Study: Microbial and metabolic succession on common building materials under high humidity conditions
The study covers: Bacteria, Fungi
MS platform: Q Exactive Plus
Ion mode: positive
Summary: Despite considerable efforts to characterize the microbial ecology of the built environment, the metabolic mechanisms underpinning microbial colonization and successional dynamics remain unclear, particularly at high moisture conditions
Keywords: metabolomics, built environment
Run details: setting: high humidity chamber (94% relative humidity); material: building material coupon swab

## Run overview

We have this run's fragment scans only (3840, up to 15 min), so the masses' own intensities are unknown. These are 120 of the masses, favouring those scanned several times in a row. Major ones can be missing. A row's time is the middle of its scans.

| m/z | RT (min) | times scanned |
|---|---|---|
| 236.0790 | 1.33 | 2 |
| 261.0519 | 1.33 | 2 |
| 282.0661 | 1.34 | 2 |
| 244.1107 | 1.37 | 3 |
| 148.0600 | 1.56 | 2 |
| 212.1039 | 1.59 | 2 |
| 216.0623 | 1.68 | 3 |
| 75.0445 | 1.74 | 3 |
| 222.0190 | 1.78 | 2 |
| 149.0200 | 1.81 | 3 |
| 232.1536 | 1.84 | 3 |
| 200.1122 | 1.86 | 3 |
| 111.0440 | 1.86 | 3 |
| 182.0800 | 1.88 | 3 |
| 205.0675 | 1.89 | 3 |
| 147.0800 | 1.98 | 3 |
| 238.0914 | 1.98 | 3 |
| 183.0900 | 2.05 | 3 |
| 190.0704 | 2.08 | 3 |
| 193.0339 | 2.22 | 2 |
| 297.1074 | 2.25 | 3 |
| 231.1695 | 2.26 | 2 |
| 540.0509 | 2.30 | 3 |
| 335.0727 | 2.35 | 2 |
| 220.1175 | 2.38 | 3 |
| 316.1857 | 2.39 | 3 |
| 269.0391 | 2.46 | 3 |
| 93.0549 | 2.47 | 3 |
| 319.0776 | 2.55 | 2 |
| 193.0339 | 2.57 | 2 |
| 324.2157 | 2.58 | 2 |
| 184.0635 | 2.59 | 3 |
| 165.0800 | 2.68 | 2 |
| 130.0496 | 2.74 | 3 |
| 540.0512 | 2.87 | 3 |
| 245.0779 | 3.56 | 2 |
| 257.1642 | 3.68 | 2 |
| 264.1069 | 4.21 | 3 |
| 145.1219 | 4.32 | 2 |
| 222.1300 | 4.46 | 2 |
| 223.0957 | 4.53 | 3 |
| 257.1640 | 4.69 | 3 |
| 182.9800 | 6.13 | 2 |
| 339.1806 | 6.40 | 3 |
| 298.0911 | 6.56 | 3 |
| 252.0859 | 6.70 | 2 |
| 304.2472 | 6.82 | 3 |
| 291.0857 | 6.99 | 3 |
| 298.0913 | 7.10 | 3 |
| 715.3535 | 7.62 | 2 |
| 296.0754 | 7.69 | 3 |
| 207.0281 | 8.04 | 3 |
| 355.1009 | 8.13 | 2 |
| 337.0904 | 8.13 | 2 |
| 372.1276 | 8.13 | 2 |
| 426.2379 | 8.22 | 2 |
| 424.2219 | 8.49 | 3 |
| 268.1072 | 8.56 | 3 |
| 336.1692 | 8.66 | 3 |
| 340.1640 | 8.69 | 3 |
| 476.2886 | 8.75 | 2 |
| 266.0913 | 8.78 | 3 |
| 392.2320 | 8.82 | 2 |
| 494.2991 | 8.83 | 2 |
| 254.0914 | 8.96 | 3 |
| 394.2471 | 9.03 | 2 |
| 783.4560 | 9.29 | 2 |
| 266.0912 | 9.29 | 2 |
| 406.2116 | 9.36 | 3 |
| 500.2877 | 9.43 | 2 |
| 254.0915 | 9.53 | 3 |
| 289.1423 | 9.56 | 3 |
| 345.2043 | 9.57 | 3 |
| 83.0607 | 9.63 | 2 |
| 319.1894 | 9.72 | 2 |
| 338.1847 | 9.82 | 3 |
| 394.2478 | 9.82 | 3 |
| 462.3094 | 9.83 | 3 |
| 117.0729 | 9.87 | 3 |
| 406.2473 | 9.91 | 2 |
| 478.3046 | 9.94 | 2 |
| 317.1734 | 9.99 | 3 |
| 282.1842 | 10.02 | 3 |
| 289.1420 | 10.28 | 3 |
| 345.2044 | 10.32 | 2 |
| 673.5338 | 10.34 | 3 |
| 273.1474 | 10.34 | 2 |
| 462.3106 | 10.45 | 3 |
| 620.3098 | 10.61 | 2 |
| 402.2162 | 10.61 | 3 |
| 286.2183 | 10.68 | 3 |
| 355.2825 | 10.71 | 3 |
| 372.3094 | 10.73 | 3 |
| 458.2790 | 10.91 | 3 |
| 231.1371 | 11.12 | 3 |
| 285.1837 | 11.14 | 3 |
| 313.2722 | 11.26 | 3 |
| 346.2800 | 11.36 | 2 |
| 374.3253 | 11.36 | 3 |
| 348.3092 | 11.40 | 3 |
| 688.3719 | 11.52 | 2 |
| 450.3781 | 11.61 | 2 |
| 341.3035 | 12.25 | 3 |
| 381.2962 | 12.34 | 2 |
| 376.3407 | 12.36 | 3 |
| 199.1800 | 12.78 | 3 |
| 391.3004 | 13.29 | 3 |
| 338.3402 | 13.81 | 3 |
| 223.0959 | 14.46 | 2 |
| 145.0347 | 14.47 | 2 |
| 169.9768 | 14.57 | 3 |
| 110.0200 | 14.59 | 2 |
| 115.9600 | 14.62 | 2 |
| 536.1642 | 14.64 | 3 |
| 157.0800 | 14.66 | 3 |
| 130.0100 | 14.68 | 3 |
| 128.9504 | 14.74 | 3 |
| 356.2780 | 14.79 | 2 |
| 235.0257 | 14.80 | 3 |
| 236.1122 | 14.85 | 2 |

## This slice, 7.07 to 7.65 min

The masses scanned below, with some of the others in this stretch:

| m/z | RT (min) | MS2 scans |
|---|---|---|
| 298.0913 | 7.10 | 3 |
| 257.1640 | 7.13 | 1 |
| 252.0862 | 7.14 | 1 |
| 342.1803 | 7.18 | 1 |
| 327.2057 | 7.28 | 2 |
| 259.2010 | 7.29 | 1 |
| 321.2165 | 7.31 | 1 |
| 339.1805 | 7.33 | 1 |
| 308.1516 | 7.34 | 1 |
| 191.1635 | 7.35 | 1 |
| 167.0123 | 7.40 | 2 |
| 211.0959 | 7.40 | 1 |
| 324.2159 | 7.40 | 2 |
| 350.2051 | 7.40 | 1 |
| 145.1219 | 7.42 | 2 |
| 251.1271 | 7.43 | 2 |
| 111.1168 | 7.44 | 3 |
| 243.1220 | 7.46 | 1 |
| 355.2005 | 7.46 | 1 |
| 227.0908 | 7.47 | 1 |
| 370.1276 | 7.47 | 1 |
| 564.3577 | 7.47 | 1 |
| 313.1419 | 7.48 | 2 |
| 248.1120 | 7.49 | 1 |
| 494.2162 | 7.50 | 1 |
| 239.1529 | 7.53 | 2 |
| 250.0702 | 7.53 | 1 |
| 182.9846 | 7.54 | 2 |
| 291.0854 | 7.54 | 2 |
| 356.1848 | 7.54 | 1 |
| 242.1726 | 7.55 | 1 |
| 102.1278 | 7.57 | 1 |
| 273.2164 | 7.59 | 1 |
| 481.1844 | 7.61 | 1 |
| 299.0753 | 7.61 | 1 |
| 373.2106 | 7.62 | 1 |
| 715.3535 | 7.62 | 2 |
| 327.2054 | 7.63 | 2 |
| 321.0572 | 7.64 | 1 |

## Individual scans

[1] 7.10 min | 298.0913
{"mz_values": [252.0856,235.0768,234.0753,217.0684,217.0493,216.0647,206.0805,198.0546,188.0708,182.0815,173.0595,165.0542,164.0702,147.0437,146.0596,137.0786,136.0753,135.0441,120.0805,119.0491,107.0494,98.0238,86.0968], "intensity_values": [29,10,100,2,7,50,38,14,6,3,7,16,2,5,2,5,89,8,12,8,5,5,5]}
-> Ion C13H16NO7+, likely [M+H]+ of C13H15NO7; structure open. Estimated probability 0.99. Class: Carboxylic acids and derivatives.
Candidates for C13H15NO7 [M+H]+, with the chance of each:
O=C(O)CC(O)C(=O)NC(Cc1ccc(O)cc1)C(=O)O (21%)
O=C(CC(O)C(=O)O)NC(Cc1ccc(O)cc1)C(=O)O (in silico) (9%)
other (70%)
Annotated peaks:
86.0968 C5H12N+
98.0238 C4H4NO2+
107.0494 C7H7O+
119.0491 C8H7O+
120.0805 C8H10N+
135.0441 C8H7O2+
136.0753 C8H10NO+
147.0437 C9H7O2+
165.0542 C9H9O3+
173.0595 C11H9O2+
188.0708 C11H10NO2+
198.0546 C12H8NO2+
206.0805 C11H12NO3+
216.0647 C12H10NO3+
217.0493 C12H9O4+
234.0753 C12H12NO4+
252.0856 C12H14NO5+

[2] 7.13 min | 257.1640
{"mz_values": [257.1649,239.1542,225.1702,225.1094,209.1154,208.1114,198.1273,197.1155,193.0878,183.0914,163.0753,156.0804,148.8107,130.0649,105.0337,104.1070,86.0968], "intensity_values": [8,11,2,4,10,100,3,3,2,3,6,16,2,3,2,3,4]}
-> Ion C16H21N2O+, likely [M+H]+ of C16H20N2O; structure open. Estimated probability 0.97.
Annotated peaks:
156.0804 C11H10N+
208.1114 C15H14N+
239.1542 C16H19N2+
257.1649 C16H21N2O+ (precursor)

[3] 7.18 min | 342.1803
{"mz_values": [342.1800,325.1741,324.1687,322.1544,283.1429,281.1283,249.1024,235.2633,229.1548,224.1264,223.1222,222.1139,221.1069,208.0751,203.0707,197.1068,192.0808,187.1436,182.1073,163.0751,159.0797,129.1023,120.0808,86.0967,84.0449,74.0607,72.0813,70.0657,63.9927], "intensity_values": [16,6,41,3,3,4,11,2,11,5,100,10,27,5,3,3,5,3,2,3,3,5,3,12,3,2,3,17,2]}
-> Ion C19H24N3O3+, likely [M+H]+ of C19H23N3O3; structure open. Estimated probability 0.92.
Annotated peaks:
70.0657 C4H8N+
86.0967 C5H12N+
129.1023 C6H13N2O+
192.0808 C14H10N+
208.0751 C14H10NO+
221.1069 C15H13N2+
223.1222 C15H15N2+
249.1024 C16H13N2O+
281.1283 C17H17N2O2+
342.1800 C19H24N3O3+ (precursor)

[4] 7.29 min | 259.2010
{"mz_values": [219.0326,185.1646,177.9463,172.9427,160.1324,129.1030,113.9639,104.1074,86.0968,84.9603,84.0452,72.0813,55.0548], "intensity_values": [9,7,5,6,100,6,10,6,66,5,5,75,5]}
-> Ion C13H27N2O3+, likely [M+H]+ of C13H26N2O3; structure open. Estimated probability 0.97. Class: Carboxylic acids and derivatives.
Candidates for C13H26N2O3 [M+H]+, with the chance of each:
CCOC(=O)C(NC(=O)C(N)C(C)C)C(C)CC (in silico) (13%)
other (87%)
Annotated peaks:
55.0548 C4H7+
72.0813 C4H10N+
84.0452 C4H6NO+
86.0968 C5H12N+
104.1074 C5H14NO+
129.1030 C6H13N2O+
160.1324 C8H18NO2+
185.1646 C10H21N2O+

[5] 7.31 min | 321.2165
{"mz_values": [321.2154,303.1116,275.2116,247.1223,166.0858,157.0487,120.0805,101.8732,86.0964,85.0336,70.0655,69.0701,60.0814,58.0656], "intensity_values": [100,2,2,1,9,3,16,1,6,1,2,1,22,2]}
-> Ion formula probably C18H29N2O3+. Estimated probability 0.58.
Annotated peaks:
58.0656 C3H8N+
60.0814 C3H10N+
69.0701 C5H9+
70.0655 C4H8N+
86.0964 C5H12N+
120.0805 C8H10N+
166.0858 C9H12NO2+
275.2116 C17H27N2O+
321.2154 C18H29N2O3+ (precursor)

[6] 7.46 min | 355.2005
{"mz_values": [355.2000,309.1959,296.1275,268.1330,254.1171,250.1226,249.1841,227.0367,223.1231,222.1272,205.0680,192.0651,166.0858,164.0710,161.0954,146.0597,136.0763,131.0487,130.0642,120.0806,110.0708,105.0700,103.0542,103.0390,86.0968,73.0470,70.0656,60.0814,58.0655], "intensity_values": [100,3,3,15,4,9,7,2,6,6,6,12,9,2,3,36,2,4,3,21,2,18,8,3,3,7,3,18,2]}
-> The ion is C21H27N2O3+. Estimated probability 0.94. Class: Carboxylic acids and derivatives.
Annotated peaks:
58.0655 C3H8N+
60.0814 C3H10N+
70.0656 C4H8N+
86.0968 C5H12N+
103.0390 C4H7O3+
103.0542 C8H7+
105.0700 C8H9+
120.0806 C8H10N+
130.0642 C9H8N+
131.0487 C9H7O+
136.0763 C8H10NO+
146.0597 C9H8NO+
161.0954 C11H13O+
164.0710 C9H10NO2+
166.0858 C9H12NO2+
192.0651 C10H10NO3+
222.1272 C16H16N+
223.1231 C15H15N2+
250.1226 C17H16NO+
254.1171 C16H16NO2+
268.1330 C17H18NO2+
296.1275 C18H18NO3+
309.1959 C20H25N2O+
355.2000 C21H27N2O3+ (precursor)

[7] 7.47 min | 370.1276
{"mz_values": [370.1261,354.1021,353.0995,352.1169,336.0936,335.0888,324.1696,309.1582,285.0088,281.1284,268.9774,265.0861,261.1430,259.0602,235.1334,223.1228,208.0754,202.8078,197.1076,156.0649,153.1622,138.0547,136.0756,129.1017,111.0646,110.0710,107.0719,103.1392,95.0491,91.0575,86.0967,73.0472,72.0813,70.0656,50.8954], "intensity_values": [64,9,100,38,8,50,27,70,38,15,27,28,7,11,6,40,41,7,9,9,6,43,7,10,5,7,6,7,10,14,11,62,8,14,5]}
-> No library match. No formula scored well. Precursor loses H2O to 352.1169, C6H10O5 to 208.0754. By mass alone: 136.0756 C8H10NO+, 110.0710 C5H8N3+, 95.0491 C6H7O+, 86.0967 C5H12N+, 72.0813 C4H10N+, 70.0656 C4H8N+.

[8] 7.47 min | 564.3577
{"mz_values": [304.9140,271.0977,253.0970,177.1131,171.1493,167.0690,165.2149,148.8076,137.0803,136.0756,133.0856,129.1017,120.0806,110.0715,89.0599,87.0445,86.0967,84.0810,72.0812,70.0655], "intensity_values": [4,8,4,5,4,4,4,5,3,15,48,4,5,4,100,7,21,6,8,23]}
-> The ion is C24H54NO13+. Estimated probability 0.99. Class: Organooxygen compounds.
Annotated peaks:
87.0445 C4H7O2+
89.0599 C4H9O2+
133.0856 C6H13O3+
177.1131 C8H17O4+
271.0977 C16H15O4+

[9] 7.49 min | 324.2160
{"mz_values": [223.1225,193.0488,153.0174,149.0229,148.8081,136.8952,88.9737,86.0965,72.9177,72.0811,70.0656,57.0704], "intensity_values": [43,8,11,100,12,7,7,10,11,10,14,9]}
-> The ion is C18H30NO4+. Estimated probability 0.96. Class: Benzene and substituted derivatives.
Candidates, with the chance of each:
iproxamine, Cc1cc(OCCN(C)C)c(C(C)C)cc1OC(=O)OC(C)C as [M+H]+ (12%)
Monoisodecyl phthalate, CC(C)CCCCCCCOC(=O)c1ccccc1C(=O)O as [M+NH4]+ (3%)
Ethyl decyl phthalate, CCCCCCCCOC(=O)c1ccccc1C(=O)OCC as [M+NH4]+ (3%)
other (82%)
Annotated peaks:
57.0704 C4H9+
70.0656 C4H8N+
72.0811 C4H10N+
86.0965 C5H12N+
149.0229 C8H5O3+
153.0174 C7H5O4+

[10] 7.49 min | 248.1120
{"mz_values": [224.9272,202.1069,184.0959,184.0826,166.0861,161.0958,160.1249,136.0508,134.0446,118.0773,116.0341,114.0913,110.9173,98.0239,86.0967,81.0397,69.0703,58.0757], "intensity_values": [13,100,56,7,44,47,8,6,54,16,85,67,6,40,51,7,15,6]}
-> Ion C10H18NO6+, likely [M+H]+ of C10H17NO6; structure open. Estimated probability 0.95. Class: Carboxylic acids and derivatives.
Candidates for C10H17NO6 [M+H]+, with the chance of each:
CCC(C)C(NC(=O)C(O)CC(=O)O)C(=O)O (in silico) (16%)
CCC(C)C(NC(=O)CC(O)C(=O)O)C(=O)O (5%)
other (79%)
Annotated peaks:
69.0703 C5H9+
86.0967 C5H12N+
98.0239 C4H4NO2+
114.0913 C6H12NO+
116.0341 C4H6NO3+
118.0773 C9H10+•
134.0446 C4H8NO4+
166.0861 C9H12NO2+
184.0959 C9H14NO3+
202.1069 C9H16NO4+

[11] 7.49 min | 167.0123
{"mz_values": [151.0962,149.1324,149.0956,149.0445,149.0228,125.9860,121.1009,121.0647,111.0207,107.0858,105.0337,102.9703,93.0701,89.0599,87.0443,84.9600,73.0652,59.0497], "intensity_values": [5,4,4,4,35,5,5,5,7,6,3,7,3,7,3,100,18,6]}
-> Reads as inorganic or metal-containing ion. A better scan would help confirm this. Estimated probability 0.78.

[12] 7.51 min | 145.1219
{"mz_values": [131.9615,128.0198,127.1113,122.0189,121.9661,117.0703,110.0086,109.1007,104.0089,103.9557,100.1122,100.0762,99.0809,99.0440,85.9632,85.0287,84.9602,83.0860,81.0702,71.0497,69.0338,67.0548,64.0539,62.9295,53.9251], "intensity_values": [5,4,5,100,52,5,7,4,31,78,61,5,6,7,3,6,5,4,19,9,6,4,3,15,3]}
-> Ion C8H17O2+, likely [M+H]+ of C8H16O2; structure open. Some main peaks are unassigned, so the spectrum may be mixed.

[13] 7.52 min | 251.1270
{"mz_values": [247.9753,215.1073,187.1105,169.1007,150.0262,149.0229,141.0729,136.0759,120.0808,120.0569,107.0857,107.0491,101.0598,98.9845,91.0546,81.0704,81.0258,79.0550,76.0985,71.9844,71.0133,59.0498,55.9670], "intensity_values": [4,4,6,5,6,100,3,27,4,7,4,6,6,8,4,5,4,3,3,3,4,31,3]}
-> Ion C14H19O4+, likely [M+H]+ of C14H18O4; structure open. Estimated probability 0.95. Class: Benzene and substituted derivatives.
Candidates for C14H18O4 [M+H]+, with the chance of each:
Dipropyl phthalate, CCCOC(=O)c1ccccc1C(=O)OCCC (14%)
2-O-butyl 1-O-ethyl benzene-1,2-dicarboxylate, CCCCOC(=O)c1ccccc1C(=O)OCC (7%)
Diisopropyl phthalate, CC(C)OC(=O)c1ccccc1C(=O)OC(C)C (4%)
other (75%)
Annotated peaks:
59.0498 C3H7O+
81.0704 C6H9+
101.0598 C5H9O2+
107.0491 C7H7O+
107.0857 C8H11+
149.0229 C8H5O3+
169.1007 C13H13+
215.1073 C14H15O2+

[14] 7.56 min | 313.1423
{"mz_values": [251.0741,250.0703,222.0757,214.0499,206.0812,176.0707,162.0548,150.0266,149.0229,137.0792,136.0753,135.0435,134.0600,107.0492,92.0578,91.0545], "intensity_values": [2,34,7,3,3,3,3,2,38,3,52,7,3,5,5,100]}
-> Tentatively Benzyl butyl phthalate, CCCCOC(=O)c1ccccc1C(=O)OCc1ccccc1 or a related isomer (C19H20O4, [M+H]+). Estimated probability 0.60. Class: Benzene and substituted derivatives.
Candidates for C19H20O4 [M+H]+, with the chance of each:
Benzyl butyl phthalate, CCCCOC(=O)c1ccccc1C(=O)OCc1ccccc1 (39%)
other (61%)
Annotated peaks:
91.0545 C7H7+
107.0492 C7H7O+
135.0435 C8H7O2+
149.0229 C8H5O3+

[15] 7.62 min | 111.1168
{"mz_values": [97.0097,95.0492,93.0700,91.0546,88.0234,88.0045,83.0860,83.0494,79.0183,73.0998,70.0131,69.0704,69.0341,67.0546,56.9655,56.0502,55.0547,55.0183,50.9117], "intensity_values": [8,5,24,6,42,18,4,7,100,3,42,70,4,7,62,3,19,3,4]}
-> Ion formula probably C8H15+. A better scan would help confirm this. Some main peaks are unassigned, so the spectrum may be mixed.

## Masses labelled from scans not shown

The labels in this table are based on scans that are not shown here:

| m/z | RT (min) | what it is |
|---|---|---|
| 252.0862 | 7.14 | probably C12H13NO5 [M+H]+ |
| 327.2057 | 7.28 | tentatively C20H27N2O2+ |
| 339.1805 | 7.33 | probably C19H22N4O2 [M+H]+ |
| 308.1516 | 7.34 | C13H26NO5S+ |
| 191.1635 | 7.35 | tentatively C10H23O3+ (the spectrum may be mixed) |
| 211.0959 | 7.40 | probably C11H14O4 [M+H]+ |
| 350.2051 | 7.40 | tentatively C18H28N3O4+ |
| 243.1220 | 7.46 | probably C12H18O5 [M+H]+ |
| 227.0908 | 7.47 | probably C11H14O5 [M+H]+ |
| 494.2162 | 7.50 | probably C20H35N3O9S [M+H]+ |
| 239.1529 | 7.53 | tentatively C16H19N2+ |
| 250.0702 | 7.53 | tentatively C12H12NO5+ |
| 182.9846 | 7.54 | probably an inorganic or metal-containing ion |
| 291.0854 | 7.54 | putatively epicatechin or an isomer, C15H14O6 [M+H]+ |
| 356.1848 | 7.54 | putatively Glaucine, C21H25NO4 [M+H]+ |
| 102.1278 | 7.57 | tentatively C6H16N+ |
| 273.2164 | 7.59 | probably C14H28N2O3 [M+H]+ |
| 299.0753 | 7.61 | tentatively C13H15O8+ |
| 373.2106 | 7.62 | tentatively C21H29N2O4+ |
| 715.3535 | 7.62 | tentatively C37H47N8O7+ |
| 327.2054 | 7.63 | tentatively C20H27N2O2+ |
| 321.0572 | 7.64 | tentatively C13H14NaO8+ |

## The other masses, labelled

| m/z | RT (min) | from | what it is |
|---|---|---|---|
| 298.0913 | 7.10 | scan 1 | probably C13H15NO7 [M+H]+ |
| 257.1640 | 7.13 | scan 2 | probably C16H20N2O [M+H]+ |
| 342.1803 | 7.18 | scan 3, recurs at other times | probably C19H23N3O3 [M+H]+ (perhaps background, or a peak's tail) |
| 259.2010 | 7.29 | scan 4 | probably C13H26N2O3 [M+H]+ |
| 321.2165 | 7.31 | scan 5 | tentatively C18H29N2O3+ |
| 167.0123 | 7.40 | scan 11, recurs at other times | probably an inorganic or metal-containing ion (perhaps background, or a peak's tail) |
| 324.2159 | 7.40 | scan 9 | C18H30NO4+ |
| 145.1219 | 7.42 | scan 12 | probably C8H16O2 [M+H]+ (the spectrum may be mixed) |
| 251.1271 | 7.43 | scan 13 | probably C14H18O4 [M+H]+ |
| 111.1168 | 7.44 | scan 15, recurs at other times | tentatively C8H15+ (the spectrum may be mixed) (perhaps background, or a peak's tail) |
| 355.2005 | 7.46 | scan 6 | C21H27N2O3+ |
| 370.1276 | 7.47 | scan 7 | not assigned |
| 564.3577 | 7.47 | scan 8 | C24H54NO13+ |
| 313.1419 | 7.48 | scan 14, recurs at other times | tentatively Benzyl butyl phthalate or an isomer, C19H20O4 [M+H]+, usually a lab contaminant (perhaps background, or a peak's tail) |
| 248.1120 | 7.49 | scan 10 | probably C10H17NO6 [M+H]+ |
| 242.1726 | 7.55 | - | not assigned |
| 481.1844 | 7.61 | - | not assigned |